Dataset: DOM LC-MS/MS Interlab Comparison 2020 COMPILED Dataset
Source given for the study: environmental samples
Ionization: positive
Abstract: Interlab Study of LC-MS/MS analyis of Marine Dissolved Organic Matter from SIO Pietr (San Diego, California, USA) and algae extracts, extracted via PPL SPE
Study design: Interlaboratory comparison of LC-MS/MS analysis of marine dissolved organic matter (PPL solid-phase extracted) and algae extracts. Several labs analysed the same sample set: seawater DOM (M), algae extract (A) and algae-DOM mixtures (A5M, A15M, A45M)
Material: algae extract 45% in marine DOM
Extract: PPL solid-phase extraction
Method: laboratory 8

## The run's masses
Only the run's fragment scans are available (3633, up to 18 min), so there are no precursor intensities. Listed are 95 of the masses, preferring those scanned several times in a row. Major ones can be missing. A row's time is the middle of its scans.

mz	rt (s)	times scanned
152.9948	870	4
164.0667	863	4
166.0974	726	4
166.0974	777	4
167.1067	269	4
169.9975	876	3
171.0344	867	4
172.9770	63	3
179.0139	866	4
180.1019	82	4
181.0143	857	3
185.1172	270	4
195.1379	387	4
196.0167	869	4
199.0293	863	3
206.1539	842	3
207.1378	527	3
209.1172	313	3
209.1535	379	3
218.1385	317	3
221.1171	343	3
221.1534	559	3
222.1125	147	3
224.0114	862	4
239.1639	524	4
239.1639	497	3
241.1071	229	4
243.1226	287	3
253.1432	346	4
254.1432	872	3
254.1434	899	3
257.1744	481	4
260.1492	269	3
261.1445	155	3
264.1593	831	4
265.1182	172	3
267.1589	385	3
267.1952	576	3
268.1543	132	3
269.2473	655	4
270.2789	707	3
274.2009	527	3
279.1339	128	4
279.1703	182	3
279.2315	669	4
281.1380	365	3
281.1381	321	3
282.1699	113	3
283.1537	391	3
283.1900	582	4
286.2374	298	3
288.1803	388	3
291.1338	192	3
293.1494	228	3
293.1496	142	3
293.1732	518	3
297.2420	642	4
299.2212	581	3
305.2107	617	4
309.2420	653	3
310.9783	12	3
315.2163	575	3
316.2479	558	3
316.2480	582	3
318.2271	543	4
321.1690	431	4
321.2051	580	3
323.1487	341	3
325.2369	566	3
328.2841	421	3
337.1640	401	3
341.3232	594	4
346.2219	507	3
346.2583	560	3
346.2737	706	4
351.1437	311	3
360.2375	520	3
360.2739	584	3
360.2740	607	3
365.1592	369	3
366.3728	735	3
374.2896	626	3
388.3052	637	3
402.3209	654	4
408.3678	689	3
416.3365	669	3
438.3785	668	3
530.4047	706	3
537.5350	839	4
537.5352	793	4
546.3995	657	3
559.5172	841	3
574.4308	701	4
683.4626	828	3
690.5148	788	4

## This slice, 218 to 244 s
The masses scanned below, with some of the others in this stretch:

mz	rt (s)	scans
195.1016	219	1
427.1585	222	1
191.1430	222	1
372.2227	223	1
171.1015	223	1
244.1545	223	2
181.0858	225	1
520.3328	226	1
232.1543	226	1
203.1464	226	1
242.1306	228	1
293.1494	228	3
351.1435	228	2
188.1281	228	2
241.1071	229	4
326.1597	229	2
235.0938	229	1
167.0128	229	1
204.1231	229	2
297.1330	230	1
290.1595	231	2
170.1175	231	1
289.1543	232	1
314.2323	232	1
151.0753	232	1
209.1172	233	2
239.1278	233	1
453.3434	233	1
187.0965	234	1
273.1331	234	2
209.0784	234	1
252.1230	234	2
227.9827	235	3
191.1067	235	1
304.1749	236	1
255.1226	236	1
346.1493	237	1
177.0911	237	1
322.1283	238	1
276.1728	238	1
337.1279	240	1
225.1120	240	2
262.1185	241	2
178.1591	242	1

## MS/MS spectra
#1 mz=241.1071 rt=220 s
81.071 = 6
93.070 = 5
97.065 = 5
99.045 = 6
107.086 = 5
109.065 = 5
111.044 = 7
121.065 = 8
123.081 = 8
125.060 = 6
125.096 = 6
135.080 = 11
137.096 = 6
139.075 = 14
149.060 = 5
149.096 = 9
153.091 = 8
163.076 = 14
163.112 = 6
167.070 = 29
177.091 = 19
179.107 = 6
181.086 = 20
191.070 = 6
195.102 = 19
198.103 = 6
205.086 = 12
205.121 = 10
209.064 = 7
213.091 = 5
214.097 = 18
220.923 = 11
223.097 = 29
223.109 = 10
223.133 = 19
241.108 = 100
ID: Likely formula C12H16O5 ([M+H]+, ion C12H17O5+).
Annotated peaks: 81.071 C6H9+; 93.070 C7H9+; 97.065 C6H9O+; 99.045 C5H7O2+; 107.086 C8H11+; 109.065 C7H9O+; 111.044 C6H7O2+; 121.065 C8H9O+; 123.081 C8H11O+; 125.060 C7H9O2+; 125.096 C8H13O+; 135.080 C9H11O+; 137.096 C9H13O+; 139.075 C8H11O2+; 149.060 C9H9O2+ (C3H8O3 lost); 149.096 C10H13O+ (C2H4O4 lost); 153.091 C9H13O2+ (C3H4O3 lost); 163.076 C10H11O2+ (C2H6O3 lost); 163.112 C11H15O+ (CH2O4 lost); 167.070 C9H11O3+ (C3H6O2 lost); 177.091 C11H13O2+ (CH2O2 + H2O lost); 179.107 C11H15O2+ (CH2O3 lost); 181.086 C10H13O3+ (C2H4O2 lost); 191.070 C11H11O3+; 195.102 C11H15O3+ (CH2O2 lost); 205.086 C12H13O3+ (2 H2O lost); 223.097 C12H15O4+ (H2O lost); 241.108 C12H17O5+ precursor

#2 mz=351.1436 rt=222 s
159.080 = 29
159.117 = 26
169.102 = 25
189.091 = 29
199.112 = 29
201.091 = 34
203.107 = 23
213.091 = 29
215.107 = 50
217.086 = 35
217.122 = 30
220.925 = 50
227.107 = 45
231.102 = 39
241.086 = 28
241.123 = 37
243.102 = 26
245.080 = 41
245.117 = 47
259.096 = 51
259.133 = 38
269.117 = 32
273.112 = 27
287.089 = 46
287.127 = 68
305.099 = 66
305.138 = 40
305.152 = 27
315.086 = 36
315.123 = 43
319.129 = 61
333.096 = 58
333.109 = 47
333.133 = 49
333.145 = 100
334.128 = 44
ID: Likely formula C18H22O7 ([M+H]+, ion C18H23O7+).
Annotated peaks: 159.080 C11H11O+; 159.117 C12H15+; 169.102 C13H13+; 189.091 C12H13O2+; 199.112 C14H15O+; 201.091 C13H13O2+; 203.107 C13H15O2+; 213.091 C14H13O2+; 215.107 C14H15O2+; 217.086 C13H13O3+; 217.122 C14H17O2+; 227.107 C15H15O2+; 231.102 C14H15O3+; 241.086 C15H13O3+; 241.123 C16H17O2+; 243.102 C15H15O3+; 245.080 C14H13O4+; 245.117 C15H17O3+; 259.096 C15H15O4+ (C3H8O3 lost); 259.133 C16H19O3+ (C2H4O4 lost); 269.117 C17H17O3+; 273.112 C16H17O4+ (C2H6O3 lost); 305.138 C17H21O5+ (CH2O2 lost); 315.123 C18H19O5+ (2 H2O lost); 333.133 C18H21O6+ (H2O lost)

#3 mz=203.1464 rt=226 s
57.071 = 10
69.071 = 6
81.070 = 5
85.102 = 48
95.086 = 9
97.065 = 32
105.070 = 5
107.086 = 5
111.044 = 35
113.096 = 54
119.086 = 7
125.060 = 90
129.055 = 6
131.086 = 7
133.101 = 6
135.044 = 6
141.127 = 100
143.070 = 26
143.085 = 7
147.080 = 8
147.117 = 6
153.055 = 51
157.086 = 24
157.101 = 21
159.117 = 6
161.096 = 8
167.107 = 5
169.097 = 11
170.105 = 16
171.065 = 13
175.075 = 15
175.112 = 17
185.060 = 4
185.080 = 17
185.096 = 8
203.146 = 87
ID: Ion formula probably C11H23OS+. The call may need more than this one scan.

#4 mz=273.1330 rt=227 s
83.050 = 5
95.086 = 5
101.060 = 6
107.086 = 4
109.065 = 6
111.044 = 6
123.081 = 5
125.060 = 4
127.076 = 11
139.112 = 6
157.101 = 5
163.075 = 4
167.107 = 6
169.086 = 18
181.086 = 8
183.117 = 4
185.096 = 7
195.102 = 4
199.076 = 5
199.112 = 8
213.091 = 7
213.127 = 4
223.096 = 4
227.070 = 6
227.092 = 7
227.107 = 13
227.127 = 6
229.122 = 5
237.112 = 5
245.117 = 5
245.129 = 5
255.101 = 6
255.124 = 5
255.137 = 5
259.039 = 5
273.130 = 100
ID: Mass differences fit 2 H2O to 237.112, CH2O2 to 227.127, C2H6O to 227.092, C6H10O4 to 127.076. Low-mass fragments fit 127.076 C7H11O2+, 125.060 C7H9O2+, 123.081 C8H11O+, 111.044 C6H7O2+, 109.065 C7H9O+, 107.086 C8H11+, 101.060 C5H9O2+, 95.086 C7H11+, 83.050 C5H7O+.

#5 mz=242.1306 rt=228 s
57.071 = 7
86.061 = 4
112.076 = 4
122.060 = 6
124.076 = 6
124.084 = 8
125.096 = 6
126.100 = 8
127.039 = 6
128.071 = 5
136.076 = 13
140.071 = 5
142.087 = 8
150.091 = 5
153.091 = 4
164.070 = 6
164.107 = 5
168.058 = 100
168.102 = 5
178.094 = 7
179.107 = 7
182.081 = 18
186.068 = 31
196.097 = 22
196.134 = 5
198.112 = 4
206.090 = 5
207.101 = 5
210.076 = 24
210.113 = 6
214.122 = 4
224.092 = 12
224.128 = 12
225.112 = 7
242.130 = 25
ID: [M+H]+ of C13H20ClNO; a weak lead is threo-Dihydrobupropion, CC(NC(C)(C)C)C(O)c1cccc(Cl)c1 or something close to it. Class: Benzene and substituted derivatives.
Possible structures for C13H20ClNO [M+H]+ (probability): threo-Dihydrobupropion, CC(NC(C)(C)C)C(O)c1cccc(Cl)c1 43%; not listed 57%
Annotated peaks: 57.071 C4H9+; 86.061 C4H8NO+; 112.076 C6H10NO+; 122.060 C7H8NO+; 124.076 C7H10NO+; 125.096 C8H13O+; 136.076 C8H10NO+; 150.091 C9H12NO+ (C4H9Cl lost); 164.107 C10H14NO+ (C3H7Cl lost); 168.058 C9H11ClN+ (C4H10O lost); 186.068 C9H13ClNO+ (C4H8 lost); 242.130 C13H21ClNO+ precursor

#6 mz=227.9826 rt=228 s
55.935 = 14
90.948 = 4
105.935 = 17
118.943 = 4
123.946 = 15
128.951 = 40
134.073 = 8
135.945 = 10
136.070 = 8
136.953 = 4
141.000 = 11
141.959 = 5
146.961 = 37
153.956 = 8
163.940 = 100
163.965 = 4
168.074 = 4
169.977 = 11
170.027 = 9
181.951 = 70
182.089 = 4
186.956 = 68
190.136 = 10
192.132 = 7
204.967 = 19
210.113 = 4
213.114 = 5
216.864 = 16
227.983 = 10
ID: Likely inorganic or metal-containing ion.

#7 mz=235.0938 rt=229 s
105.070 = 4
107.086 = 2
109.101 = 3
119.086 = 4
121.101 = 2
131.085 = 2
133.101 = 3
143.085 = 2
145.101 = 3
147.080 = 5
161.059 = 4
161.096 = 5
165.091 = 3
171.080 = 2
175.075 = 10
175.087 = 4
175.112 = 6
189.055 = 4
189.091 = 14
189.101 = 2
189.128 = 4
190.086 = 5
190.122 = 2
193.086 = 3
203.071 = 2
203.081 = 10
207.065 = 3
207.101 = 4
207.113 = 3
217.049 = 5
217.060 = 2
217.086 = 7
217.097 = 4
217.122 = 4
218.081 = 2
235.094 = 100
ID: Ion formula C11H16NaO4+; adduct and structure open. Another ion of the same compound would help confirm this.

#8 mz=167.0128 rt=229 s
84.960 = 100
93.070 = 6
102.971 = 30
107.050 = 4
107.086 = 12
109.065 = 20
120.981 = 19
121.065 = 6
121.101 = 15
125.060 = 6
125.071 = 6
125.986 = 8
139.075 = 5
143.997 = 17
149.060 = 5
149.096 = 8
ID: Likely calcium adduct ion: CaC5H7N2O2+.

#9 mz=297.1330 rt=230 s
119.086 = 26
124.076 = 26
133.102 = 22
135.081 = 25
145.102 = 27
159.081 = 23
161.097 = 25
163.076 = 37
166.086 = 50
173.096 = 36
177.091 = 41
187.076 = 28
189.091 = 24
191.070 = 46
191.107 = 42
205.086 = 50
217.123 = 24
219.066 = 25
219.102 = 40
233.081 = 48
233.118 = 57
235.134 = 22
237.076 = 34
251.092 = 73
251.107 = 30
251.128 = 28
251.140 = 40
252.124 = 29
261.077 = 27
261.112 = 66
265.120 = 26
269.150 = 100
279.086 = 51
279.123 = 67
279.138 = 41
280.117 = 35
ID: Ion formula C15H21O6+; adduct and structure open.
Annotated peaks: 119.086 C9H11+; 133.102 C10H13+; 135.081 C9H11O+; 145.102 C11H13+; 159.081 C11H11O+; 161.097 C11H13O+; 163.076 C10H11O2+; 173.096 C12H13O+; 177.091 C11H13O2+; 187.076 C12H11O2+; 189.091 C12H13O2+; 191.070 C11H11O3+; 191.107 C12H15O2+; 205.086 C12H13O3+ (C3H8O3 lost); 217.123 C14H17O2+ (CH4O4 lost); 219.066 C12H11O4+; 219.102 C13H15O3+ (C2H6O3 lost); 233.081 C13H13O4+; 233.118 C14H17O3+ (CH2O2 + H2O lost); 235.134 C14H19O3+ (CH2O3 lost); 237.076 C12H13O5+ (C3H8O lost); 251.092 C13H15O5+ (C2H6O lost); 251.128 C14H19O4+ (CH2O2 lost); 261.112 C15H17O4+ (2 H2O lost); 279.123 C15H19O5+ (H2O lost)

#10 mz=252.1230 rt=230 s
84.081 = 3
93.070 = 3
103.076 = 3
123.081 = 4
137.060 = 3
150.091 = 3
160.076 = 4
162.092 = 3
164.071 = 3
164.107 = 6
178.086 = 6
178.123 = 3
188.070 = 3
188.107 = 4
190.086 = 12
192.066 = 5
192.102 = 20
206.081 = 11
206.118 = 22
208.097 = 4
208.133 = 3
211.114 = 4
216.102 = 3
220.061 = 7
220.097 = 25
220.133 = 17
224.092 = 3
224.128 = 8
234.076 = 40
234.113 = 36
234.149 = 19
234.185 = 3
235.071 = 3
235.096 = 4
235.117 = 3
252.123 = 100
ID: Likely formula C13H17NO4 ([M+H]+, ion C13H18NO4+).
Annotated peaks: 84.081 C5H10N+; 93.070 C7H9+; 103.076 C5H11O2+; 123.081 C8H11O+; 137.060 C8H9O2+; 150.091 C9H12NO+; 160.076 C10H10NO+ (C3H8O3 lost); 162.092 C10H12NO+ (C3H6O3 lost); 164.071 C9H10NO2+ (C4H8O2 lost); 164.107 C10H14NO+ (C3H4O3 lost); 178.086 C10H12NO2+ (C3H6O2 lost); 178.123 C11H16NO+ (C2H2O3 lost); 188.070 C11H10NO2+; 188.107 C12H14NO+ (CH2O2 + H2O lost); 190.086 C11H12NO2+ (C2H6O2 lost); 192.066 C10H10NO3+ (C3H8O lost); 192.102 C11H14NO2+ (C2H4O2 lost); 206.081 C11H12NO3+ (C2H6O lost); 206.118 C12H16NO2+ (CH2O2 lost); 208.097 C11H14NO3+ (C2H4O lost); 208.133 C12H18NO2+ (CO2 lost); 216.102 C13H14NO2+ (2 H2O lost); 220.097 C12H14NO3+ (CH4O lost); 224.092 C11H14NO4+ (C2H4 lost); 224.128 C12H18NO3+ (CO lost); 234.113 C13H16NO3+ (H2O lost); 235.096 C13H15O4+ (NH3 lost); 252.123 C13H18NO4+ precursor

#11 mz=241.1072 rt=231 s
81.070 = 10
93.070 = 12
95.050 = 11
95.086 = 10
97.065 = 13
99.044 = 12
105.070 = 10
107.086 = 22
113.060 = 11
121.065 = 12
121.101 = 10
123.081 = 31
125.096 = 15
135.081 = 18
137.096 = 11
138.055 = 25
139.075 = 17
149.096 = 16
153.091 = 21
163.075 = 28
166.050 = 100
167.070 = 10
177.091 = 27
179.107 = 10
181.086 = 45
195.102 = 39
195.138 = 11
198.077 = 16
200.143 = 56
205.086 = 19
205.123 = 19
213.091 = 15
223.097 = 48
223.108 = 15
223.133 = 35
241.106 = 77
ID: Likely formula C12H16O5 ([M+H]+, ion C12H17O5+).
Annotated peaks: 81.070 C6H9+; 93.070 C7H9+; 95.050 C6H7O+; 95.086 C7H11+; 97.065 C6H9O+; 99.044 C5H7O2+; 105.070 C8H9+; 107.086 C8H11+; 113.060 C6H9O2+; 121.065 C8H9O+; 121.101 C9H13+; 123.081 C8H11O+; 125.096 C8H13O+; 135.081 C9H11O+; 137.096 C9H13O+; 139.075 C8H11O2+; 149.096 C10H13O+ (C2H4O4 lost); 153.091 C9H13O2+ (C3H4O3 lost); 163.075 C10H11O2+ (C2H6O3 lost); 167.070 C9H11O3+ (C3H6O2 lost); 177.091 C11H13O2+ (CH2O2 + H2O lost); 179.107 C11H15O2+ (CH2O3 lost); 181.086 C10H13O3+ (C2H4O2 lost); 195.102 C11H15O3+ (CH2O2 lost); 205.086 C12H13O3+ (2 H2O lost); 223.097 C12H15O4+ (H2O lost); 241.106 C12H17O5+ precursor

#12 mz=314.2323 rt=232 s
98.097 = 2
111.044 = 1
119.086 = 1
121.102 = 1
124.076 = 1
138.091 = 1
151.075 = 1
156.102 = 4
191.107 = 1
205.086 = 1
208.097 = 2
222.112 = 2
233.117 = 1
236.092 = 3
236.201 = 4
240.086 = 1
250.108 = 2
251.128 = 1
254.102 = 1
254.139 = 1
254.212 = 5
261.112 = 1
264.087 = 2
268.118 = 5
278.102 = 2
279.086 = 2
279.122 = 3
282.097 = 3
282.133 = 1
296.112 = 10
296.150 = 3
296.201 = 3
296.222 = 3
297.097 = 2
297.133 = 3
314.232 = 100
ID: Mass differences fit H2O to 296.222, C2H4O2 to 254.212. Low-mass fragments fit 156.102 C8H14NO2+, 121.102 C9H13+, 111.044 C6H7O2+, 98.097 C6H12N+.

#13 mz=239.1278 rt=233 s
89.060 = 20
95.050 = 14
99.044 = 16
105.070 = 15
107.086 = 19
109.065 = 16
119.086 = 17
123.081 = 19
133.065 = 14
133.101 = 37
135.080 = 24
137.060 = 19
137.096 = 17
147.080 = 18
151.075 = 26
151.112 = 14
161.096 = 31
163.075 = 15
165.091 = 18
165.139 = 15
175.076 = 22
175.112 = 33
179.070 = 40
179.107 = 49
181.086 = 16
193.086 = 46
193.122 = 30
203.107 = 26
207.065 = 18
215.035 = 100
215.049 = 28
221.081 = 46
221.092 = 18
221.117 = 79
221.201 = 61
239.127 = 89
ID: Likely formula C13H18O4 ([M+H]+, ion C13H19O4+).
Annotated peaks: 89.060 C4H9O2+; 95.050 C6H7O+; 99.044 C5H7O2+; 105.070 C8H9+; 107.086 C8H11+; 109.065 C7H9O+; 119.086 C9H11+; 123.081 C8H11O+; 133.065 C9H9O+; 133.101 C10H13+; 135.080 C9H11O+; 137.060 C8H9O2+; 137.096 C9H13O+; 147.080 C10H11O+ (C3H8O3 lost); 151.075 C9H11O2+ (C4H8O2 lost); 151.112 C10H15O+ (C3H4O3 lost); 161.096 C11H13O+ (C2H6O3 lost); 163.075 C10H11O2+ (C3H8O2 lost); 165.091 C10H13O2+ (C3H6O2 lost); 175.076 C11H11O2+; 175.112 C12H15O+ (CH2O2 + H2O lost); 179.070 C10H11O3+ (C3H8O lost); 179.107 C11H15O2+ (C2H4O2 lost); 181.086 C10H13O3+ (C3H6O lost); 193.086 C11H13O3+ (C2H6O lost); 193.122 C12H17O2+ (CH2O2 lost); 203.107 C13H15O2+ (2 H2O lost); 221.117 C13H17O3+ (H2O lost); 239.127 C13H19O4+ precursor

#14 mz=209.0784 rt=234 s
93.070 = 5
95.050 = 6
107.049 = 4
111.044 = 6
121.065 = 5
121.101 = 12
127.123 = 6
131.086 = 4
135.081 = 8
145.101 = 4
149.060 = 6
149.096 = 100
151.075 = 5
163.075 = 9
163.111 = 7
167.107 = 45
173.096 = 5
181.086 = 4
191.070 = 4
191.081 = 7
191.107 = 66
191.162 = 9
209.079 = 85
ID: Ion formula probably C9H14NaO4+.

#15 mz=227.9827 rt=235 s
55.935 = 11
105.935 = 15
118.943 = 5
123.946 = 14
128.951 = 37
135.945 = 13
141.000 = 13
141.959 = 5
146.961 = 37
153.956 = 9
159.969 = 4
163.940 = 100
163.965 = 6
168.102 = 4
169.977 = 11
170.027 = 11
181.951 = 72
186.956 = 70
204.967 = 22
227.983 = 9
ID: Likely inorganic or metal-containing ion.

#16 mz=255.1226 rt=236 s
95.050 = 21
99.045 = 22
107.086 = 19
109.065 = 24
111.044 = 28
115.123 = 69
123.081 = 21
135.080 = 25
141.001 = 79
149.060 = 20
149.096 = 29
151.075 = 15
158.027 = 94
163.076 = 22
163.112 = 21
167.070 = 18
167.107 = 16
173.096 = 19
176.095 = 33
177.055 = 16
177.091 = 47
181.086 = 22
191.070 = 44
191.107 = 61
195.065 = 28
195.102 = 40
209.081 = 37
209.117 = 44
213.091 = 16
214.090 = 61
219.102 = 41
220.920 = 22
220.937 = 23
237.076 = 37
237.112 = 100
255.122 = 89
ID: Likely formula C13H18O5 ([M+H]+, ion C13H19O5+).
Annotated peaks: 95.050 C6H7O+; 99.045 C5H7O2+; 107.086 C8H11+; 109.065 C7H9O+; 111.044 C6H7O2+; 123.081 C8H11O+; 135.080 C9H11O+; 149.060 C9H9O2+; 149.096 C10H13O+; 151.075 C9H11O2+; 163.076 C10H11O2+ (C3H8O3 lost); 163.112 C11H15O+ (C2H4O4 lost); 167.070 C9H11O3+ (C4H8O2 lost); 167.107 C10H15O2+ (C3H4O3 lost); 173.096 C12H13O+; 177.055 C10H9O3+; 177.091 C11H13O2+ (C2H6O3 lost); 181.086 C10H13O3+ (C3H6O2 lost); 191.070 C11H11O3+; 191.107 C12H15O2+ (CH2O2 + H2O lost); 195.065 C10H11O4+ (C3H8O lost); 195.102 C11H15O3+ (C2H4O2 lost); 209.081 C11H13O4+ (C2H6O lost); 209.117 C12H17O3+ (CH2O2 lost); 219.102 C13H15O3+ (2 H2O lost); 237.112 C13H17O4+ (H2O lost); 255.122 C13H19O5+ precursor

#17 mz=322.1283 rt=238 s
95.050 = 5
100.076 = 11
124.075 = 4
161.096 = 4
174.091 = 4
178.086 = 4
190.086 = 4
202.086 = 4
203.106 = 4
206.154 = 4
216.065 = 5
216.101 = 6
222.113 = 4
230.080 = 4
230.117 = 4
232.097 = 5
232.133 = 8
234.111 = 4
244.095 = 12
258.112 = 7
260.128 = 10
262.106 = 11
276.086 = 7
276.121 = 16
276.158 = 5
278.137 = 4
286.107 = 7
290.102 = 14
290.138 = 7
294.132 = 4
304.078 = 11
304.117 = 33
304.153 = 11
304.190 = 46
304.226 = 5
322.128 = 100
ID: Ion formula probably C16H20NO6+.
Annotated peaks: 95.050 C6H7O+; 100.076 C5H10NO+; 124.075 C7H10NO+; 161.096 C11H13O+; 174.091 C11H12NO+; 178.086 C10H12NO2+; 190.086 C11H12NO2+; 202.086 C12H12NO2+; 203.106 C13H15O2+; 206.154 C13H20NO+; 216.065 C12H10NO3+; 222.113 C12H16NO3+; 232.097 C13H14NO3+ (C3H6O3 lost); 232.133 C14H18NO2+ (C2H2O4 lost); 244.095 C11H16O6+•; 258.112 C15H16NO3+ (CH2O2 + H2O lost); 260.128 C15H18NO3+ (CH2O3 lost); 276.086 C14H14NO5+ (C2H6O lost); 286.107 C16H16NO4+ (2 H2O lost); 290.102 C15H16NO5+ (CH4O lost); 304.117 C16H18NO5+ (H2O lost); 322.128 C16H20NO6+ precursor

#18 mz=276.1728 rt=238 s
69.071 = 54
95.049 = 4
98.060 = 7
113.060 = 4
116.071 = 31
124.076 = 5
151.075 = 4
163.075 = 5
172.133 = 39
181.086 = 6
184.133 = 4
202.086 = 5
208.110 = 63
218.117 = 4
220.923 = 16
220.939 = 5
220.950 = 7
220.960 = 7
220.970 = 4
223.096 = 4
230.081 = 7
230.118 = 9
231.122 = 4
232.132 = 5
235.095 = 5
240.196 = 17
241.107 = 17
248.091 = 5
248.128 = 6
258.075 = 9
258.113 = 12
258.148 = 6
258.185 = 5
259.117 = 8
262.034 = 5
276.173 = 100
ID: Mass differences fit HCl to 240.196, C5H8 to 208.110. Low-mass fragments fit 116.071 C5H10NO2+, 113.060 C6H9O2+, 98.060 C5H8NO+, 95.049 C6H7O+, 69.071 C5H9+.

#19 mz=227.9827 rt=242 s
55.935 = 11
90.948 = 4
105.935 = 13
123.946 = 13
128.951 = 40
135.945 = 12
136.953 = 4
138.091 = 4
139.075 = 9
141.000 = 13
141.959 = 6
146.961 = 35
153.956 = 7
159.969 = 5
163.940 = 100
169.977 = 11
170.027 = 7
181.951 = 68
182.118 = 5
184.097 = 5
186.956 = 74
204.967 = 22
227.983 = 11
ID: Likely inorganic or metal-containing ion.

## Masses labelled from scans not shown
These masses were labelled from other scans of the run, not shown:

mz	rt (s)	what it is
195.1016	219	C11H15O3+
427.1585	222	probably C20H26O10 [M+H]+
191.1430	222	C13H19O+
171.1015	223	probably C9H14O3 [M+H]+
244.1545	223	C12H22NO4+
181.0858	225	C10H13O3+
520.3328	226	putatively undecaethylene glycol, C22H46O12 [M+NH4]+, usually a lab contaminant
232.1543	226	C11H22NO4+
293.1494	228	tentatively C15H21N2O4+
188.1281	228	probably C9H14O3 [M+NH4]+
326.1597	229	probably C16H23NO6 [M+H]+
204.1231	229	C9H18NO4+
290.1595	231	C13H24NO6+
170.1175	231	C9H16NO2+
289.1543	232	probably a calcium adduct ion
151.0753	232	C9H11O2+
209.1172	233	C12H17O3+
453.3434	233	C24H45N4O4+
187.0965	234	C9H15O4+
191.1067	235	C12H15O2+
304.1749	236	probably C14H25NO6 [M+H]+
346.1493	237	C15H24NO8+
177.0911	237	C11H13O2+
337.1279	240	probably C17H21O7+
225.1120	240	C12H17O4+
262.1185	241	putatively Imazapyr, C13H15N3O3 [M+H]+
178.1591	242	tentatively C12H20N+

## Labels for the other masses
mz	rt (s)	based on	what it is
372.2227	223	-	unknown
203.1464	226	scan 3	tentatively C11H23OS+
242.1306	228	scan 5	tentatively threo-Dihydrobupropion or an isomer, C13H20ClNO [M+H]+
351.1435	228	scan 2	probably C18H22O7 [M+H]+
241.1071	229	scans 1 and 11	probably C12H16O5 [M+H]+
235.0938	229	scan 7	probably C11H16NaO4+
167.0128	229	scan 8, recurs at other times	probably a calcium adduct ion (perhaps background, or a peak's tail)
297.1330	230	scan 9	C15H21O6+
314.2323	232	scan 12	unknown
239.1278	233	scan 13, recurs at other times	probably C13H18O4 [M+H]+ (perhaps background, or a peak's tail)
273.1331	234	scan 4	unknown
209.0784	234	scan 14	tentatively C9H14NaO4+
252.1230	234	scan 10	probably C13H17NO4 [M+H]+
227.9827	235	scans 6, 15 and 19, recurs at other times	probably an inorganic or metal-containing ion (perhaps background, or a peak's tail)
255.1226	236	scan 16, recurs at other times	probably C13H18O5 [M+H]+ (perhaps background, or a peak's tail)
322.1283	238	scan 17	tentatively C16H20NO6+
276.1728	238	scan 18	unknown